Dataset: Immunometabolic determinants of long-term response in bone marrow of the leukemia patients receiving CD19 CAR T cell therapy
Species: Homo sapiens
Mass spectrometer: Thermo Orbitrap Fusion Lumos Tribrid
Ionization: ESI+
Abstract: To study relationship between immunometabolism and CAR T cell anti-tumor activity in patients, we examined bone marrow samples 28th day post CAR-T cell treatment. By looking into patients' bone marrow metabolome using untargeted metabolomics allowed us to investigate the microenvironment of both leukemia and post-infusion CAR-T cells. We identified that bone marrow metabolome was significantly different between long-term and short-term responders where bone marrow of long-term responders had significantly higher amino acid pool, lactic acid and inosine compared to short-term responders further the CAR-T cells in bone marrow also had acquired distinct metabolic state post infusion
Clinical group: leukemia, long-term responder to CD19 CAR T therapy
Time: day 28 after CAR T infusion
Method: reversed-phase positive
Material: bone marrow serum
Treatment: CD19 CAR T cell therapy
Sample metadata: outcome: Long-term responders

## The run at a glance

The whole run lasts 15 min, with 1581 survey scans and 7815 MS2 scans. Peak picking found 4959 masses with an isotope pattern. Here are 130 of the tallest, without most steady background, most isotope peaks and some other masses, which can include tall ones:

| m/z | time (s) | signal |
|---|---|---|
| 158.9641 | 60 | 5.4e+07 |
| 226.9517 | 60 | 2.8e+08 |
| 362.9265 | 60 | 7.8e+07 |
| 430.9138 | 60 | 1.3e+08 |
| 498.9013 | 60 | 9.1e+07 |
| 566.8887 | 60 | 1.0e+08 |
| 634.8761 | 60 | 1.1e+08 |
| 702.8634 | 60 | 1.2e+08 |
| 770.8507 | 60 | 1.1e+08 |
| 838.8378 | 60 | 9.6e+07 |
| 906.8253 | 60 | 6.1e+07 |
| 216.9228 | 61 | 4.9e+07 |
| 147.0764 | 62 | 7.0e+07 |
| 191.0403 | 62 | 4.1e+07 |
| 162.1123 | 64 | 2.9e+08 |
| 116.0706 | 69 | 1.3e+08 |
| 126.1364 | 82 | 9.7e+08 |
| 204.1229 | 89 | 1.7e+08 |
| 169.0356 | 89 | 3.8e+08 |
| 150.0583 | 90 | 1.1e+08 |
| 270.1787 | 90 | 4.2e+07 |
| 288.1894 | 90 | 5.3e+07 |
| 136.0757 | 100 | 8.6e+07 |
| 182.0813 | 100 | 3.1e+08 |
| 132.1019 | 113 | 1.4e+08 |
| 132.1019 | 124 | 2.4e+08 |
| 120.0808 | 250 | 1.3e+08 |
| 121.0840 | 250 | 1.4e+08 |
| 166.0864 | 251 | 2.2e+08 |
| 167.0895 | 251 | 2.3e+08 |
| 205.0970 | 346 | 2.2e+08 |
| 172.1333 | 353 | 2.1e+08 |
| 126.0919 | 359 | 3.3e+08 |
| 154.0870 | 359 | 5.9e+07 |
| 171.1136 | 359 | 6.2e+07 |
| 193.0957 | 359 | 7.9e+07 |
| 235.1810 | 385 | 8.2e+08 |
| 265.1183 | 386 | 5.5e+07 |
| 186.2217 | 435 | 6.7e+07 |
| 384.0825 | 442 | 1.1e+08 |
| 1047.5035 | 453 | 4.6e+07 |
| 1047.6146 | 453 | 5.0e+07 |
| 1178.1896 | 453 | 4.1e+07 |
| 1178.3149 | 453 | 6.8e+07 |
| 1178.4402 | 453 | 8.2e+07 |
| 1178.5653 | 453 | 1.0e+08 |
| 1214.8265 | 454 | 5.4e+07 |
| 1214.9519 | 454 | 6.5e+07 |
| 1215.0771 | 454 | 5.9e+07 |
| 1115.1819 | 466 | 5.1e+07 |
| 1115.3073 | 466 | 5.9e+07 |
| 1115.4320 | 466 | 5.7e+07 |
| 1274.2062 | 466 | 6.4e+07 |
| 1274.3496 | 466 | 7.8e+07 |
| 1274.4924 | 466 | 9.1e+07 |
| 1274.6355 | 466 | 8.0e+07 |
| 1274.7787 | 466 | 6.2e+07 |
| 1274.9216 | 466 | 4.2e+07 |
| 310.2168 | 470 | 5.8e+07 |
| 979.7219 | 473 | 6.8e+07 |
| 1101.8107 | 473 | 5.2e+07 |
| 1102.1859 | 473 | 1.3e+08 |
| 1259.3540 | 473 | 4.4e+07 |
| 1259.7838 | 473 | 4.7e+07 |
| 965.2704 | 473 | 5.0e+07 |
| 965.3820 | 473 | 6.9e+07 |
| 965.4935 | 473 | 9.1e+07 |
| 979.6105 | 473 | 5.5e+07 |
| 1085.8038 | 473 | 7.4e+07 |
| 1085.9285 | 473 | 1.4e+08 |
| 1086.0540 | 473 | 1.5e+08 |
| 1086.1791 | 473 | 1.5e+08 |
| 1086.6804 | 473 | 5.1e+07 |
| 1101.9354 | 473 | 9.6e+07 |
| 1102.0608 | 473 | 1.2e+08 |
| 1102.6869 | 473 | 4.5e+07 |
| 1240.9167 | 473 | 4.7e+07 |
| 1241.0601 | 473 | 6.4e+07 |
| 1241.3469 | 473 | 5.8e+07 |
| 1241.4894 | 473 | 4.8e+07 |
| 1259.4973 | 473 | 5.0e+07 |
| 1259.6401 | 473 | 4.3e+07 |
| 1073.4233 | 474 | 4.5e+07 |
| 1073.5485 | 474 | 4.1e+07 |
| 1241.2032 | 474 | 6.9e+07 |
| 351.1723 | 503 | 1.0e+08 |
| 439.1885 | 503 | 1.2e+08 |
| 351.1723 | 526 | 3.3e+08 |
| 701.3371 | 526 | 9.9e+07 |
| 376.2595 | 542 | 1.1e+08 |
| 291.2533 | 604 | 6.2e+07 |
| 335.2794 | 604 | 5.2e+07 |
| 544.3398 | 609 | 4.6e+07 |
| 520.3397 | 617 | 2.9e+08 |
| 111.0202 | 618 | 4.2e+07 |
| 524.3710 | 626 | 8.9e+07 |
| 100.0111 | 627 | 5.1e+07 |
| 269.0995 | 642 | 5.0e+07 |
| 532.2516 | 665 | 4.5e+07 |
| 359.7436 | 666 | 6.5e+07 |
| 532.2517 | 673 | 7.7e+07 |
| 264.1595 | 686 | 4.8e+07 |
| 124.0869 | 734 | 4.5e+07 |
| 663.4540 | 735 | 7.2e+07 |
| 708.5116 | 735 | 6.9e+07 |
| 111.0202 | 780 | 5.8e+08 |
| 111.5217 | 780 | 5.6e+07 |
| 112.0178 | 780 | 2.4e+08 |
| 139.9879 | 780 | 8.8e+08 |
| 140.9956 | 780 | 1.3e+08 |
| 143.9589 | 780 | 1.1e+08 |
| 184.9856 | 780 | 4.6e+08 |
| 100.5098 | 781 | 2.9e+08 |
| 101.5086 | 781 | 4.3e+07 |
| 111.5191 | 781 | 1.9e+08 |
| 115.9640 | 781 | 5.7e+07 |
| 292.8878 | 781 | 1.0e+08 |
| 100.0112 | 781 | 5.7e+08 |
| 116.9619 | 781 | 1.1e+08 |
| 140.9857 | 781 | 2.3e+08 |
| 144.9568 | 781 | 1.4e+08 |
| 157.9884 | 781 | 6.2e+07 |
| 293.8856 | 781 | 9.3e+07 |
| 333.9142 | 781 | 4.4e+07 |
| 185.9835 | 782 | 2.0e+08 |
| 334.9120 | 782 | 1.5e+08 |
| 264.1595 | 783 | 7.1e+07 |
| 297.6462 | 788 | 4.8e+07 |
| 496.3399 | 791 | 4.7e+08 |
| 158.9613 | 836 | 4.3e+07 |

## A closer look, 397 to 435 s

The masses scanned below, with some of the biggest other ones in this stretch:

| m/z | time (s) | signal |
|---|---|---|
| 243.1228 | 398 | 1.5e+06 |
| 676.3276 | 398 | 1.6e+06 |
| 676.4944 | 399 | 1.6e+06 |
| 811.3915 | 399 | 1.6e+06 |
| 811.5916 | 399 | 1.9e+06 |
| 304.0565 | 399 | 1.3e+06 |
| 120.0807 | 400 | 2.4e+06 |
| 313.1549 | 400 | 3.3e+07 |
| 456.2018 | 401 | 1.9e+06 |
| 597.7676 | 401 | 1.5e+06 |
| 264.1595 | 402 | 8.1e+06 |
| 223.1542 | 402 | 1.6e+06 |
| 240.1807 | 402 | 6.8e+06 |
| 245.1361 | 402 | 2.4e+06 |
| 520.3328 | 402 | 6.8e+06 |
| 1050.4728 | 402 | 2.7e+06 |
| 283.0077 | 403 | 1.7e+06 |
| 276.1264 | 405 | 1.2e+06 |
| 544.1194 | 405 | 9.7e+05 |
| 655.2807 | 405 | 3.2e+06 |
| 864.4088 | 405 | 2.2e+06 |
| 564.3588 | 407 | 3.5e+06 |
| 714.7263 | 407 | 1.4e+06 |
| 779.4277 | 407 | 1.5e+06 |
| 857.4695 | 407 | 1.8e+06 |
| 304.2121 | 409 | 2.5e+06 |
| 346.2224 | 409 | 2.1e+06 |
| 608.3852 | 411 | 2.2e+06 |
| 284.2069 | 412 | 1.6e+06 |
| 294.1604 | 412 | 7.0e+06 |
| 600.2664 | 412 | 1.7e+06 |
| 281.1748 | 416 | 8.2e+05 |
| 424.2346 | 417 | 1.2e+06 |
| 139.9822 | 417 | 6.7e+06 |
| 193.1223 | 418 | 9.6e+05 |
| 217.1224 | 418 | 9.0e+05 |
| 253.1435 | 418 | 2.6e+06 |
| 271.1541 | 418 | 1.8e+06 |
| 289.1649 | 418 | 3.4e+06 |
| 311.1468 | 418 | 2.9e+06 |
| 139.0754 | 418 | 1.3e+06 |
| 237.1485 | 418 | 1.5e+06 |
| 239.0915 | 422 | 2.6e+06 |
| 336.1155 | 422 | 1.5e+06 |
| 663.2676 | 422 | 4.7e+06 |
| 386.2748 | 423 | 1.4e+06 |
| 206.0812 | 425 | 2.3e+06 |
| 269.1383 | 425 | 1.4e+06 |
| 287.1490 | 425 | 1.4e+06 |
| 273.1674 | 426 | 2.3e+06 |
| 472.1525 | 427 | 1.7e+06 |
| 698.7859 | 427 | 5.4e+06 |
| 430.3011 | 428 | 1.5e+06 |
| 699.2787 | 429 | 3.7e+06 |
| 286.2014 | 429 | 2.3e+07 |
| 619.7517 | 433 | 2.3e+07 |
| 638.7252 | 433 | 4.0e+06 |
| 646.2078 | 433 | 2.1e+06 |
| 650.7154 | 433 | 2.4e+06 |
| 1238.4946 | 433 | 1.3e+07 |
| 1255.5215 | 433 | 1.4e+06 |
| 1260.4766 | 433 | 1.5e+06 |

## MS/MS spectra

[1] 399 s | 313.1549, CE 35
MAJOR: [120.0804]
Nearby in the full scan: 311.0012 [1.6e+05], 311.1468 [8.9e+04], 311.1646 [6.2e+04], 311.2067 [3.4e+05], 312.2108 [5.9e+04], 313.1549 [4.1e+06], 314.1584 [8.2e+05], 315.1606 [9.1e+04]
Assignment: [M+H]+ of C18H20N2O3: Phe-Phe, NC(Cc1ccccc1)C(=O)NC(Cc1ccccc1)C(=O)O, or an isomer much like it. Confidence 0.96. Likely class: Carboxylic acids and derivatives.
Peaks: 120.0804 C8H10N+ (loss of C10H11NO3)

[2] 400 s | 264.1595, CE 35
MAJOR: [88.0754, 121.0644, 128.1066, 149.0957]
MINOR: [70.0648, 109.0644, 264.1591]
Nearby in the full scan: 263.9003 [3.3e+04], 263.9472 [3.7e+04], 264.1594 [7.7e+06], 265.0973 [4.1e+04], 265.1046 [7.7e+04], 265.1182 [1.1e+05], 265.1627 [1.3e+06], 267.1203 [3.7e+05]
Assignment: C15H22NO3+; most likely C15H21NO3 as [M+H]+. No structure assigned. Confidence 0.99. Likely class: Organooxygen compounds.
Peaks: 70.0648 C4H8N+ (loss of C11H14O3); 88.0754 C4H10NO+ (loss of C11H12O2); 109.0644 C7H9O+ (loss of C8H13NO2); 121.0644 C8H9O+ (loss of C7H13NO2); 128.1066 C7H14NO+ (loss of C8H8O2); 149.0957 C10H13O+ (loss of C5H9NO2); 264.1591 precursor
Chance of each structure for C15H21NO3 [M+H]+: 1-(4-methoxyphenyl)-2-methyl-2-morpholin-4-ylpropan-1-one, COc1ccc(C(=O)C(C)(C)N2CCOCC2)cc1 (0.49); 1-(3-methoxyphenyl)-2-methyl-2-morpholin-4-ylpropan-1-one, COc1cccc(C(=O)C(C)(C)N2CCOCC2)c1 (0.26); not listed (0.25)

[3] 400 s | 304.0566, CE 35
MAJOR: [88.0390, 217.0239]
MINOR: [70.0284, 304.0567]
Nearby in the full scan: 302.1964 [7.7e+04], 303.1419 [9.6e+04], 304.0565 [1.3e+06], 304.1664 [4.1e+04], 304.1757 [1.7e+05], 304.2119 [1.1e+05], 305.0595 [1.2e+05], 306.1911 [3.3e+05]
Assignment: Ion formula probably C13H10N3O6+. This scan alone may not settle the call. Confidence 0.71.
Peaks: 70.0284 C3H4NO+; 304.0567 precursor

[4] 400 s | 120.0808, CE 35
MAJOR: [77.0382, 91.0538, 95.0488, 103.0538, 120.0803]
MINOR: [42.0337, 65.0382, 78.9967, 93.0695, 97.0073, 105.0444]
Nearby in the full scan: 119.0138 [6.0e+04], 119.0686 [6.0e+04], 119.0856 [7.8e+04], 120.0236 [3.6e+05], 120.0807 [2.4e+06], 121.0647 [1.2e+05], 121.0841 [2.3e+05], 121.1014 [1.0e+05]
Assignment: Elutes with scan 1, whose fragments include this mass, so it may be a piece formed before the scan. Without that clue: The ion is C8H10N+. Confidence 1.00.
Peaks: 42.0337 C2H4N+ (loss of C6H6); 65.0382 C5H5+ (loss of C3H5N); 77.0382 C6H5+ (loss of C2H5N); 91.0538 C7H7+ (loss of CH3N); 93.0695 C7H9+ (loss of HCN); 103.0538 C8H7+ (loss of NH3); 120.0803 precursor

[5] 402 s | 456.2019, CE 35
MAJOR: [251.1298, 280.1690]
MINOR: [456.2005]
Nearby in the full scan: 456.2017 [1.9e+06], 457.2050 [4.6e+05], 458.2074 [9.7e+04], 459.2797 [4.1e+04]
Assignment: Precursor ion composition C25H30NO7+; no structure assigned.
Peaks: 251.1298 C17H17NO+•; 280.1690 C19H22NO+ (loss of C6H8O6); 456.2005 precursor

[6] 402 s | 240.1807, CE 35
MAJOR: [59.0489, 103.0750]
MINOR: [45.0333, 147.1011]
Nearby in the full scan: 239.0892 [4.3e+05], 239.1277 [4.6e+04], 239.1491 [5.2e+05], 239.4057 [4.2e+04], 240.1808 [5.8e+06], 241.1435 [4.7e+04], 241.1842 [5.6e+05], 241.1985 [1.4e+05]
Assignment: [M+NH4]+ of C10H22O5: Tetraglyme, COCCOCCOCCOCCOC, or an isomer much like it. Confidence 0.99. Likely class: Organooxygen compounds.
Peaks: 45.0333 C2H5O+; 59.0489 C3H7O+; 103.0750 C5H11O2+; 147.1011 C7H15O3+
Chance of each structure for C10H22O5 [M+NH4]+: Tetraglyme, COCCOCCOCCOCCOC (0.49); not listed (0.51)

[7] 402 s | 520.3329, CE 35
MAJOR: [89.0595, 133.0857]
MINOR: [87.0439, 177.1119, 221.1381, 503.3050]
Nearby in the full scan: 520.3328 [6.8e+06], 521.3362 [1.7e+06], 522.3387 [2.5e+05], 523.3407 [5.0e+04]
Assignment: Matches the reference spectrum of undecaethylene glycol. Formula C22H46O12, ion [M+NH4]+, structure OCCOCCOCCOCCOCCOCCOCCOCCOCCOCCOCCO.
Peaks: 87.0439 C4H7O2+; 89.0595 C4H9O2+ (piece *CCOCCO); 133.0857 C6H13O3+ (piece *CCOCCOCCO); 177.1119 C8H17O4+ (piece *CCOCCOCCOCCO); 221.1381 C10H21O5+ (piece *CCOCCOCCOCCOCCO); 503.3050 C22H47O12+ (loss of NH3)

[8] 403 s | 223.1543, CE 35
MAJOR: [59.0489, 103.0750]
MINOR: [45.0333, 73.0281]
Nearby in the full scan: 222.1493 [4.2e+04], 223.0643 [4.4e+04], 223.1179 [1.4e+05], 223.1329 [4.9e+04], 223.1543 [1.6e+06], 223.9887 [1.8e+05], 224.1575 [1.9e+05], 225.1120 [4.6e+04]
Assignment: Comes out with scan 6, and the two masses fit one molecule, C10H22O5, as [M+NH4]+ there and [M+H]+ here. [M+H]+ of C10H22O5, probably Tetraglyme, COCCOCCOCCOCCOC. Confidence 0.78.
Peaks: 45.0333 C2H5O+ (loss of C8H18O4); 59.0489 C3H7O+ (loss of C7H16O4); 73.0281 C3H5O2+; 103.0750 C5H11O2+ (piece *CCOCCOC)
Chance of each structure for C10H22O5 [M+H]+: Tetraglyme, COCCOCCOCCOCCOC (0.78); not listed (0.22)

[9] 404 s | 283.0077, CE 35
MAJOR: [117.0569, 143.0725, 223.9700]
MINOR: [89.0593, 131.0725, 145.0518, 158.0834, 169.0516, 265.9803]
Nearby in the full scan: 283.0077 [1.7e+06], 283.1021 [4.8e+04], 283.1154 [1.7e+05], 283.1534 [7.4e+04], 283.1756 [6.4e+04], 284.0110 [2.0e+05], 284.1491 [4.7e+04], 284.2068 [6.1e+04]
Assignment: C11H12BrN2O2+; most likely C11H11BrN2O2 as [M+H]+. No structure assigned. Confidence 0.99.
Peaks: 117.0569 C8H7N+•; 143.0725 C10H9N+•; 145.0518 C9H7NO+•; 158.0834 C10H10N2+•; 223.9700 C9H7BrNO+ (loss of C2H5NO); 265.9803 C11H9BrNO2+ (loss of NH3)
Chance of each structure for C11H11BrN2O2 [M+H]+: 5-Bromo-tryptophan, NC(Cc1c[nH]c2ccc(Br)cc12)C(=O)O (0.25); 2-amino-3-(6-bromo-1H-indol-3-yl)propanoic acid, NC(Cc1c[nH]c2cc(Br)ccc12)C(=O)O (0.15); not listed (0.60)

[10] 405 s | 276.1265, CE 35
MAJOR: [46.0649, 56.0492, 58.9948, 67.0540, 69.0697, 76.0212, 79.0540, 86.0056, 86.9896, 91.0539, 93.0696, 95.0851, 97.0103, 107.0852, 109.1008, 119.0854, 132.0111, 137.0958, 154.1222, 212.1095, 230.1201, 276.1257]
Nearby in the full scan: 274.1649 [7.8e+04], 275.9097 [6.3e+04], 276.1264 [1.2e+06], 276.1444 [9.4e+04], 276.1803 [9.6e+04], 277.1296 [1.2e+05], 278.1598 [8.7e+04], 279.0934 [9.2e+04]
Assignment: [M+H]+ of C12H21NO4S; best candidate, uncertain: 2-(7-carboxyheptyl)-1,3-thiazolidine-4-carboxylic acid, O=C(O)CCCCCCCC1NC(C(=O)O)CS1. Confidence 0.64. Likely class: Carboxylic acids and derivatives.
Peaks: 46.0649 C2H8N+; 56.0492 C3H6N+; 58.9948 C2H3S+; 67.0540 C5H7+; 69.0697 C5H9+; 76.0212 C2H6NS+; 79.0540 C6H7+ (loss of C6H15NO4S); 86.0056 C3H4NS+ (loss of C9H18O4); 86.9896 C3H3OS+ (loss of C9H19NO3); 91.0539 C7H7+; 93.0696 C7H9+ (loss of C5H13NO4S); 95.0851 C7H11+ (loss of C5H11NO4S); 97.0103 C5H5S+ (loss of C7H17NO4); 107.0852 C8H11+ (loss of C4H11NO4S); 109.1008 C8H13+ (loss of C4H9NO4S); 119.0854 C9H11+; 132.0111 C4H6NO2S+ (loss of C8H16O2); 137.0958 C9H13O+ (loss of C3H9NO3S); 154.1222 C9H16NO+ (loss of C3H6O3S); 212.1095 C11H18NOS+ (loss of CH2O2 + H2O); 230.1201 C11H20NO2S+ (loss of CH2O2); 276.1257 precursor
Chance of each structure for C12H21NO4S [M+H]+: 2-(7-carboxyheptyl)-1,3-thiazolidine-4-carboxylic acid, O=C(O)CCCCCCCC1NC(C(=O)O)CS1 (0.64); not listed (0.36)

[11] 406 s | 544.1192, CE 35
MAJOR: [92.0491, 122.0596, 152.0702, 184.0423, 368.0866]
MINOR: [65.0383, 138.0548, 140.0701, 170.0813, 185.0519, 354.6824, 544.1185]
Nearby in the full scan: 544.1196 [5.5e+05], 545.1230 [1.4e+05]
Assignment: Neutral losses: C6H8O6 to 368.0866. Fragments with one fitting formula: 152.0702 C8H10NO2+, 140.0701 C7H10NO2+, 122.0596 C7H8NO+, 92.0491 C6H6N+.

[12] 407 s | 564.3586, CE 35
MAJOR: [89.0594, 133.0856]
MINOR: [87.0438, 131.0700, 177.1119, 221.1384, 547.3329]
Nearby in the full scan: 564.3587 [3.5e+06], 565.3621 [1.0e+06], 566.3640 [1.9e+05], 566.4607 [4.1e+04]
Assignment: [M+NH4]+, C24H50O13, OCCOCCOCCOCCOCCOCCOCCOCCOCCOCCOCCOCCO, dodecaethylene glycol [level 2].
Peaks: 87.0438 C4H7O2+; 89.0594 C4H9O2+ (piece *CCOCCO); 131.0700 C6H11O3+; 133.0856 C6H13O3+ (piece *CCOCCOCCO); 177.1119 C8H17O4+ (piece *CCOCCOCCOCCO); 221.1384 C10H21O5+ (piece *CCOCCOCCOCCOCCO)

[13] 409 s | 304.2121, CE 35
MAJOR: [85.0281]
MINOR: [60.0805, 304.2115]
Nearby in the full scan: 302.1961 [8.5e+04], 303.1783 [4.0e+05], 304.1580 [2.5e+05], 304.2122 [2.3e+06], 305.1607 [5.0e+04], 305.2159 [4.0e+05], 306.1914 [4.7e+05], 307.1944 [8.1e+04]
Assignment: acylcarnitine; CAR 8:0;O; C15H29NO5; [M+H]+.
Peaks: 60.0805 C3H10N+; 85.0281 C4H5O2+; 304.2115 precursor

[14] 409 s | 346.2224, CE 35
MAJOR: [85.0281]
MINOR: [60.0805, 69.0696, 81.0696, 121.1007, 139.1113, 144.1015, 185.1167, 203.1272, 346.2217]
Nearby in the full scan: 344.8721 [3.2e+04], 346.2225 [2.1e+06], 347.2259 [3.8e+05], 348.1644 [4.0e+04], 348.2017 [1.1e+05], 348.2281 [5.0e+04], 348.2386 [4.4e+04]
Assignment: acylcarnitine; CAR 10:1;O2; C17H31NO6; [M+H]+.
Peaks: 60.0805 C3H10N+; 69.0696 C5H9+; 81.0696 C6H9+; 85.0281 C4H5O2+; 121.1007 C9H13+; 139.1113 C9H15O+; 144.1015 C7H14NO2+; 185.1167 C10H17O3+ (loss of C7H15NO3); 203.1272 C10H19O4+ (loss of C7H13NO2); 346.2217 precursor

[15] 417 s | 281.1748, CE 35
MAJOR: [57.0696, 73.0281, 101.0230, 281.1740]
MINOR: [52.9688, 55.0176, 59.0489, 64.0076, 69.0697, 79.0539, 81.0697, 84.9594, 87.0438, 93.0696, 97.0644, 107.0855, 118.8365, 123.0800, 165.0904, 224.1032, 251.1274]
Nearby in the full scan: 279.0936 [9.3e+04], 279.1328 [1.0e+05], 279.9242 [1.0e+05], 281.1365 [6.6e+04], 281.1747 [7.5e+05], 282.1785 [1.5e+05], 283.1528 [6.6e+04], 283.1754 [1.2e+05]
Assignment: C16H25O4+; most likely C16H24O4 as [M+H]+. No structure assigned. Confidence 0.97.
Peaks: 55.0176 C3H3O+; 57.0696 C4H9+; 59.0489 C3H7O+; 69.0697 C5H9+; 73.0281 C3H5O2+; 79.0539 C6H7+; 81.0697 C6H9+; 87.0438 C4H7O2+ (loss of C12H18O2); 93.0696 C7H9+ (loss of C9H16O4); 97.0644 C6H9O+ (loss of C10H16O3); 101.0230 C4H5O3+ (loss of C12H20O); 107.0855 C8H11+ (loss of C8H14O4); 123.0800 C8H11O+ (loss of C8H14O3); 165.0904 C10H13O2+ (loss of C6H12O2); 224.1032 C12H16O4+•; 251.1274 C14H19O4+ (loss of C2H6); 281.1740 precursor

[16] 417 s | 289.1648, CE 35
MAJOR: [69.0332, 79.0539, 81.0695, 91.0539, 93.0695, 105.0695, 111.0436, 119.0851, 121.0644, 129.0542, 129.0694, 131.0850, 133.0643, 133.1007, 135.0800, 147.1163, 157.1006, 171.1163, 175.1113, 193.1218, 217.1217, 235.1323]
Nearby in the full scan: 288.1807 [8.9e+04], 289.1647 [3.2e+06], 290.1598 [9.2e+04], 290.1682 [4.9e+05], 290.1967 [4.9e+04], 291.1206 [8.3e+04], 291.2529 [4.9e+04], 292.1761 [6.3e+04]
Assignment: Ion formula probably C14H25O6+. Confidence 0.80.
Peaks: 69.0332 C4H5O+; 79.0539 C6H7+; 81.0695 C6H9+; 91.0539 C7H7+; 93.0695 C7H9+ (loss of C7H16O6); 105.0695 C8H9+; 111.0436 C6H7O2+ (loss of C8H18O4); 119.0851 C9H11+; 121.0644 C8H9O+; 129.0542 C6H9O3+ (loss of C8H16O3); 129.0694 C10H9+; 131.0850 C10H11+; 133.0643 C9H9O+; 133.1007 C10H13+; 135.0800 C9H11O+; 147.1163 C11H15+; 157.1006 C12H13+; 171.1163 C13H15+; 175.1113 C12H15O+; 193.1218 C12H17O2+; 217.1217 C14H17O2+; 235.1323 C14H19O3+ (loss of 3 H2O)

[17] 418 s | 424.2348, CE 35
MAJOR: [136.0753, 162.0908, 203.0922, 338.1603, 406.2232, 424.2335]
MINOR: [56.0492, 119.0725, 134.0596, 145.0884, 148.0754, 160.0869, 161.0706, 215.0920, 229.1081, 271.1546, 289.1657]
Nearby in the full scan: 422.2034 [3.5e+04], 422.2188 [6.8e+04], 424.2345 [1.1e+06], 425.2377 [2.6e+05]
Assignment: C23H30N5O3+; most likely C23H29N5O3 as [M+H]+. No structure assigned. Confidence 0.98. Likely class: Diazinanes.
Peaks: 56.0492 C3H6N+; 119.0725 C8H9N+•; 134.0596 C8H8NO+; 136.0753 C8H10NO+; 148.0754 C9H10NO+; 160.0869 C9H10N3+; 161.0706 C9H9N2O+; 162.0908 C10H12NO+; 203.0922 C10H11N4O+; 215.0920 C11H11N4O+; 229.1081 C12H13N4O+ (loss of C11H17NO2); 271.1546 C15H19N4O+ (loss of C8H11NO2); 289.1657 C15H21N4O2+ (loss of C8H9NO); 338.1603 C18H20N5O2+ (loss of C5H10O); 406.2232 C23H28N5O2+ (loss of H2O); 424.2335 precursor
Chance of each structure for C23H29N5O3 [M+H]+: CCC(C(C)O)n1ncn(-c2ccc(N3CCN(c4ccc(O)cc4)CC3)cc2)c1=O (0.50); not listed (0.50)

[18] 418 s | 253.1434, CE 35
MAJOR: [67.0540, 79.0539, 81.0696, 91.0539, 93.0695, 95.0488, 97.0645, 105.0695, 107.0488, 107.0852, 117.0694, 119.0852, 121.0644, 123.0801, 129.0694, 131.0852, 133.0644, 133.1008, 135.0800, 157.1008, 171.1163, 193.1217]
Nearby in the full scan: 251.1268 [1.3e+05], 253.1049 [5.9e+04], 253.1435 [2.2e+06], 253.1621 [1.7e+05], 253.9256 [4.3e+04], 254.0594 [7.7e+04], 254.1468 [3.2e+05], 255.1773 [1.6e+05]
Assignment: Elutes with scan 16, and the two masses fit one molecule, C14H24O6, as [M+H]+ there and [M+H-2H2O]+ here. The ion is then C14H21O4+.
Peaks: 67.0540 C5H7+ (loss of C9H14O4); 79.0539 C6H7+ (loss of C8H14O4); 81.0696 C6H9+ (loss of C8H12O4); 91.0539 C7H7+ (loss of C7H14O4); 93.0695 C7H9+ (loss of C7H12O4); 95.0488 C6H7O+ (loss of C8H14O3); 97.0645 C6H9O+ (loss of C8H12O3); 105.0695 C8H9+ (loss of C6H12O4); 107.0488 C7H7O+ (loss of C7H14O3); 107.0852 C8H11+ (loss of C6H10O4); 117.0694 C9H9+ (loss of C5H12O4); 119.0852 C9H11+ (loss of C5H10O4); 121.0644 C8H9O+ (loss of C6H12O3); 123.0801 C8H11O+ (loss of C6H10O3); 129.0694 C10H9+; 131.0852 C10H11+ (loss of C4H10O4); 133.0644 C9H9O+ (loss of C5H12O3); 133.1008 C10H13+ (loss of C4H8O4); 135.0800 C9H11O+ (loss of C5H10O3); 157.1008 C12H13+; 171.1163 C13H15+; 193.1217 C12H17O2+ (loss of C2H4O2)

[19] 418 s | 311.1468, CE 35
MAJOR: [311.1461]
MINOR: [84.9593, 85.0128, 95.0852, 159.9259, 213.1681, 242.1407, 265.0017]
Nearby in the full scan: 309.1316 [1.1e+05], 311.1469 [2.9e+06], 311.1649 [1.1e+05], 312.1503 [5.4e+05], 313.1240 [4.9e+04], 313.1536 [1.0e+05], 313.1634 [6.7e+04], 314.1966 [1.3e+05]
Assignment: Appears at about the same time as scan 16, and together they fit one molecule, C14H24O6, as [M+H]+ there and [M+Na]+ here. The ion is then C14H24NaO6+.

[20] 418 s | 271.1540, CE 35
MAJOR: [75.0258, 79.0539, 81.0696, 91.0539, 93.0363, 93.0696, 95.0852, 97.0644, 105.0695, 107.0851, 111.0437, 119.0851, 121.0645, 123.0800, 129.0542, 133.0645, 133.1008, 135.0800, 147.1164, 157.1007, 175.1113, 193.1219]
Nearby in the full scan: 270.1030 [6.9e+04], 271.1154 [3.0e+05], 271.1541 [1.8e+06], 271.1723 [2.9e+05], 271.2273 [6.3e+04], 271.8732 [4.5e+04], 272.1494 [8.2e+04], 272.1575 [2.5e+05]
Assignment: Comes out with scan 16, and the two masses fit one molecule, C14H24O6, as [M+H]+ there and [M+H-H2O]+ here. So this ion is probably C14H23O5+.
Peaks: 79.0539 C6H7+ (loss of C8H16O5); 81.0696 C6H9+ (loss of C8H14O5); 91.0539 C7H7+ (loss of C7H16O5); 93.0696 C7H9+ (loss of C7H14O5); 95.0852 C7H11+ (loss of C7H12O5); 97.0644 C6H9O+ (loss of C8H14O4); 105.0695 C8H9+ (loss of C6H14O5); 107.0851 C8H11+ (loss of C6H12O5); 111.0437 C6H7O2+ (loss of C8H16O3); 119.0851 C9H11+ (loss of C5H12O5); 121.0645 C8H9O+ (loss of C6H14O4); 123.0800 C8H11O+ (loss of C6H12O4); 129.0542 C6H9O3+ (loss of C8H14O2); 133.0645 C9H9O+; 133.1008 C10H13+ (loss of C4H10O5); 135.0800 C9H11O+ (loss of C5H12O4); 147.1164 C11H15+ (loss of C3H8O5); 157.1007 C12H13+; 175.1113 C12H15O+; 193.1219 C12H17O2+ (loss of C2H6O3)

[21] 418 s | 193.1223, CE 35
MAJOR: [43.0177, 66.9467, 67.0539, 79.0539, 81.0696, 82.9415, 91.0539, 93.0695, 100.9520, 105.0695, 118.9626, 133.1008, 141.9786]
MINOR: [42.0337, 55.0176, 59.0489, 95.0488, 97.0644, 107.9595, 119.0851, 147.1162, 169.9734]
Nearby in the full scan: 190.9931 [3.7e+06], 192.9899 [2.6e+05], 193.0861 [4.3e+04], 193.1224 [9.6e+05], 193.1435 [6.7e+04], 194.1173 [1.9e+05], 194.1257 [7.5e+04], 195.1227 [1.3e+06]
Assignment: Comes out with scan 20, whose fragments include this mass, so it may be a piece formed before the scan. Without that clue: The ion is C12H17O2+. Confidence 0.99.
Peaks: 43.0177 C2H3O+ (loss of C10H14O); 55.0176 C3H3O+ (loss of C9H14O); 59.0489 C3H7O+ (loss of C9H10O); 67.0539 C5H7+ (loss of C7H10O2); 79.0539 C6H7+ (loss of C6H10O2); 81.0696 C6H9+ (loss of C6H8O2); 91.0539 C7H7+ (loss of C5H10O2); 93.0695 C7H9+ (loss of C5H8O2); 95.0488 C6H7O+ (loss of C6H10O); 97.0644 C6H9O+ (loss of C6H8O); 105.0695 C8H9+ (loss of C4H8O2); 119.0851 C9H11+ (loss of C3H6O2); 133.1008 C10H13+ (loss of C2H4O2); 147.1162 C11H15+ (loss of CH2O2)

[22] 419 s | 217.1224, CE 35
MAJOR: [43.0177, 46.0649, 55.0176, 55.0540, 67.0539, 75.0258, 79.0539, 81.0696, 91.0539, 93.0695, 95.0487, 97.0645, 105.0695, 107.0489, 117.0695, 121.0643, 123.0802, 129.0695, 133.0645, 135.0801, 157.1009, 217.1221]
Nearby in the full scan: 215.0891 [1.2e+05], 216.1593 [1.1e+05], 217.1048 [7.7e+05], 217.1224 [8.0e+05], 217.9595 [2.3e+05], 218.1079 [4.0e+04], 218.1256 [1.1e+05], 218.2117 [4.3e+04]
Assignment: Comes out with scan 16, whose fragments include this mass, so it may be a piece broken off in the ion source. From this scan alone: The ion is C14H17O2+. Confidence 0.99.
Peaks: 43.0177 C2H3O+ (loss of C12H14O); 55.0176 C3H3O+ (loss of C11H14O); 55.0540 C4H7+ (loss of C10H10O2); 67.0539 C5H7+ (loss of C9H10O2); 79.0539 C6H7+ (loss of C8H10O2); 81.0696 C6H9+ (loss of C8H8O2); 91.0539 C7H7+ (loss of C7H10O2); 93.0695 C7H9+ (loss of C7H8O2); 95.0487 C6H7O+ (loss of C8H10O); 97.0645 C6H9O+ (loss of C8H8O); 105.0695 C8H9+ (loss of C6H8O2); 107.0489 C7H7O+ (loss of C7H10O); 117.0695 C9H9+ (loss of C5H8O2); 121.0643 C8H9O+ (loss of C6H8O); 123.0802 C8H11O+ (loss of C6H6O); 129.0695 C10H9+ (loss of C4H8O2); 133.0645 C9H9O+ (loss of C5H8O); 135.0801 C9H11O+ (loss of C5H6O); 157.1009 C12H13+ (loss of C2H4O2); 217.1221 precursor

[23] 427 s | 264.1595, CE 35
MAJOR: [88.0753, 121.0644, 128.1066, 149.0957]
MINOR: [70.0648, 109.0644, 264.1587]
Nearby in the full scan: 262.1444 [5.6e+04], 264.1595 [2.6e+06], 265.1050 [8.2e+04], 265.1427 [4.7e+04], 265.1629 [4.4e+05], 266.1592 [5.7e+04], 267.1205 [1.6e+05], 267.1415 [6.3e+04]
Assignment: The ion is C15H22NO3+. Confidence 1.00. Likely class: Organooxygen compounds.
Peaks: 70.0648 C4H8N+ (loss of C11H14O3); 88.0753 C4H10NO+ (loss of C11H12O2); 109.0644 C7H9O+ (loss of C8H13NO2); 121.0644 C8H9O+ (loss of C7H13NO2); 128.1066 C7H14NO+ (loss of C8H8O2); 149.0957 C10H13O+ (loss of C5H9NO2); 264.1587 precursor

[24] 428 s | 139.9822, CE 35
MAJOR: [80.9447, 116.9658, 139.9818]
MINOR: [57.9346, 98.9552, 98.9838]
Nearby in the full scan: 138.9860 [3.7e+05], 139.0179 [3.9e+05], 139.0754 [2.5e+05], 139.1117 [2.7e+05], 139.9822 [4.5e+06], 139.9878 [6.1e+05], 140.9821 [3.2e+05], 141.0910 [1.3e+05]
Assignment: Reads as inorganic or metal-containing ion. Confidence 0.80.

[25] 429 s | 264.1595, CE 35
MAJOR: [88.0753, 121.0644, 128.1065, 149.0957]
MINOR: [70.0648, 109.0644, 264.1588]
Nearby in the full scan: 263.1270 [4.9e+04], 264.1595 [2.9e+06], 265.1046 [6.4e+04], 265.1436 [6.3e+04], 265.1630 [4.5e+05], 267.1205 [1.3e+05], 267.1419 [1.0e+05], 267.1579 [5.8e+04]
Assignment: The ion is C15H22NO3+. Confidence 1.00.
Peaks: 70.0648 C4H8N+ (loss of C11H14O3); 88.0753 C4H10NO+ (loss of C11H12O2); 109.0644 C7H9O+ (loss of C8H13NO2); 121.0644 C8H9O+ (loss of C7H13NO2); 128.1065 C7H14NO+ (loss of C8H8O2); 149.0957 C10H13O+ (loss of C5H9NO2); 264.1588 precursor

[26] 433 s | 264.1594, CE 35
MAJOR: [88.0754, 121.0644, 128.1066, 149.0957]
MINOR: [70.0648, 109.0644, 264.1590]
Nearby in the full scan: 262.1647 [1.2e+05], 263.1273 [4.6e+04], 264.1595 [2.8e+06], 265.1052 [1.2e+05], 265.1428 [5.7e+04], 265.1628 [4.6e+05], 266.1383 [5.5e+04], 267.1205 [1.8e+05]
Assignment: The ion is C15H22NO3+. Confidence 1.00.
Peaks: 70.0648 C4H8N+ (loss of C11H14O3); 88.0754 C4H10NO+ (loss of C11H12O2); 109.0644 C7H9O+ (loss of C8H13NO2); 121.0644 C8H9O+ (loss of C7H13NO2); 128.1066 C7H14NO+ (loss of C8H8O2); 149.0957 C10H13O+ (loss of C5H9NO2); 264.1590 precursor

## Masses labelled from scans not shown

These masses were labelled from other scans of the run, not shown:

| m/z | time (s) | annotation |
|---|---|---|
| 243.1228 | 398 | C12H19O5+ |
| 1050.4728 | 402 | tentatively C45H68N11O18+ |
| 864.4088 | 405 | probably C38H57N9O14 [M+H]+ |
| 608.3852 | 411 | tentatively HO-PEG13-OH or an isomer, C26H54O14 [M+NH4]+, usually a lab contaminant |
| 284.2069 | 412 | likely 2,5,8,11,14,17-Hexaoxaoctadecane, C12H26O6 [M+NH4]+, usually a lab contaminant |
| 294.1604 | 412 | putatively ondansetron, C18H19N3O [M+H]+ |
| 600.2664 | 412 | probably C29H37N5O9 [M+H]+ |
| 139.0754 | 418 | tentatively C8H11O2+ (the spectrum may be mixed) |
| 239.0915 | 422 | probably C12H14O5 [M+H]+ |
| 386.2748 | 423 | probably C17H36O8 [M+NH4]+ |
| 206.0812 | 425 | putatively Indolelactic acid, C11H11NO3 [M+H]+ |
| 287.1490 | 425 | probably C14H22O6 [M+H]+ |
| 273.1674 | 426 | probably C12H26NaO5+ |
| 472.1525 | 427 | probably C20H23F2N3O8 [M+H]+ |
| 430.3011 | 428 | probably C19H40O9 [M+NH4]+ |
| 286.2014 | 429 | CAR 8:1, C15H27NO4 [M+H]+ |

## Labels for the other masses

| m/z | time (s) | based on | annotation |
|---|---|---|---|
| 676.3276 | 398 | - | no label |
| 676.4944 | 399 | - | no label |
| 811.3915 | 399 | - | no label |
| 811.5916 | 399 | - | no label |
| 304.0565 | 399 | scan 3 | tentatively C13H10N3O6+ |
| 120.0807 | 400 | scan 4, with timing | C8H10N+, probably an in-source fragment of the molecule that gives 313.1549 (Phe-Phe or an isomer) |
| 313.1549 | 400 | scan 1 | Phe-Phe or an isomer, C18H20N2O3 [M+H]+ |
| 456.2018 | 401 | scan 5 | C25H30NO7+ |
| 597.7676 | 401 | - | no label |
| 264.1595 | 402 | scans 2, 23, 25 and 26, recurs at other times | probably C15H21NO3 [M+H]+ (perhaps background, or a peak's tail) |
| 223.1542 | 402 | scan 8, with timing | probably [M+H]+ of the molecule that gives 240.1807 (Tetraglyme or an isomer), usually a lab contaminant |
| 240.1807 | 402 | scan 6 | Tetraglyme or an isomer, C10H22O5 [M+NH4]+, usually a lab contaminant |
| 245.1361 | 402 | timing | probably [M+Na]+ of the molecule that gives 240.1807 (Tetraglyme or an isomer), usually a lab contaminant |
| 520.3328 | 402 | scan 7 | putatively undecaethylene glycol, C22H46O12 [M+NH4]+, usually a lab contaminant |
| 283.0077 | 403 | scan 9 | probably C11H11BrN2O2 [M+H]+ |
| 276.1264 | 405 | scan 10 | tentatively 2-(7-carboxyheptyl)-1,3-thiazolidine-4-carboxylic acid, C12H21NO4S [M+H]+ |
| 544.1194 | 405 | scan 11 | no label |
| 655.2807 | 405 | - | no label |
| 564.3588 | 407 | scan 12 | putatively dodecaethylene glycol, C24H50O13 [M+NH4]+, usually a lab contaminant |
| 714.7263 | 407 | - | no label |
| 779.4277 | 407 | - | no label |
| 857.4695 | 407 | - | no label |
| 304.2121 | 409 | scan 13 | CAR 8:0;O, C15H29NO5 [M+H]+ |
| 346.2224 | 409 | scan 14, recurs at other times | CAR 10:1;O2, C17H31NO6 [M+H]+ (perhaps background, or a peak's tail) |
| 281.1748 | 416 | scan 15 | probably C16H24O4 [M+H]+ |
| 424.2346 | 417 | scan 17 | probably C23H29N5O3 [M+H]+ |
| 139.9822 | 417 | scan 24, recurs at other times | probably an inorganic or metal-containing ion (perhaps background, or a peak's tail) |
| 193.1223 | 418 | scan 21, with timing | C12H17O2+, probably an in-source fragment of the molecule that gives 289.1649 (tentatively C14H24O6) |
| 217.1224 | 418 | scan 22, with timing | C14H17O2+, probably an in-source fragment of the molecule that gives 289.1649 (tentatively C14H24O6) |
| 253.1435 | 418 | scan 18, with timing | probably [M+H-2H2O]+ of the molecule that gives 289.1649 (tentatively C14H24O6) |
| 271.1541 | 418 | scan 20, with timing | probably [M+H-H2O]+ of the molecule that gives 289.1649 (tentatively C14H24O6) |
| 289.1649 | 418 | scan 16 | tentatively C14H25O6+, which with 311.1468, 271.1541, 253.1435, 193.1223 and 217.1224 fits [M+H]+ of C14H24O6 |
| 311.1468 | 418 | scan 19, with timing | probably [M+Na]+ of the molecule that gives 289.1649 (tentatively C14H24O6) |
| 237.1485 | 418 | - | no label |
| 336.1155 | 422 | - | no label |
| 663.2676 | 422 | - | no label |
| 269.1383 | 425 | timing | probably [M+H-H2O]+ of the molecule that gives 287.1490 (C14H22O6) |
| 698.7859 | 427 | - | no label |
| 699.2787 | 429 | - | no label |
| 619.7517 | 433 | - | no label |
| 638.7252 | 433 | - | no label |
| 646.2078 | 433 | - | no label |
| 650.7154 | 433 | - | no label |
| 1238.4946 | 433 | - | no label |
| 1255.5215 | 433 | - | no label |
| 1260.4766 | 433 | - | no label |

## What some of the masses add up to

- At 400 s, 2 masses probably come from one molecule, Phe-Phe or an isomer (C18H20N2O3): 313.1549 [M+H]+ and 120.0807 fragment.
- At 402 s, 3 masses probably come from one molecule, Tetraglyme or an isomer (C10H22O5), usually a lab contaminant: 240.1807 [M+NH4]+, 223.1542 [M+H]+ and 245.1361 [M+Na]+.
- At 418 s, 6 masses probably come from one molecule, C14H24O6: 289.1649 [M+H]+, 311.1468 [M+Na]+, 271.1541 [M+H-H2O]+, 253.1435 [M+H-2H2O]+, 193.1223 fragment and 217.1224 fragment.
- At 425 s, 2 masses probably come from one molecule, C14H22O6: 287.1490 [M+H]+ and 269.1383 [M+H-H2O]+.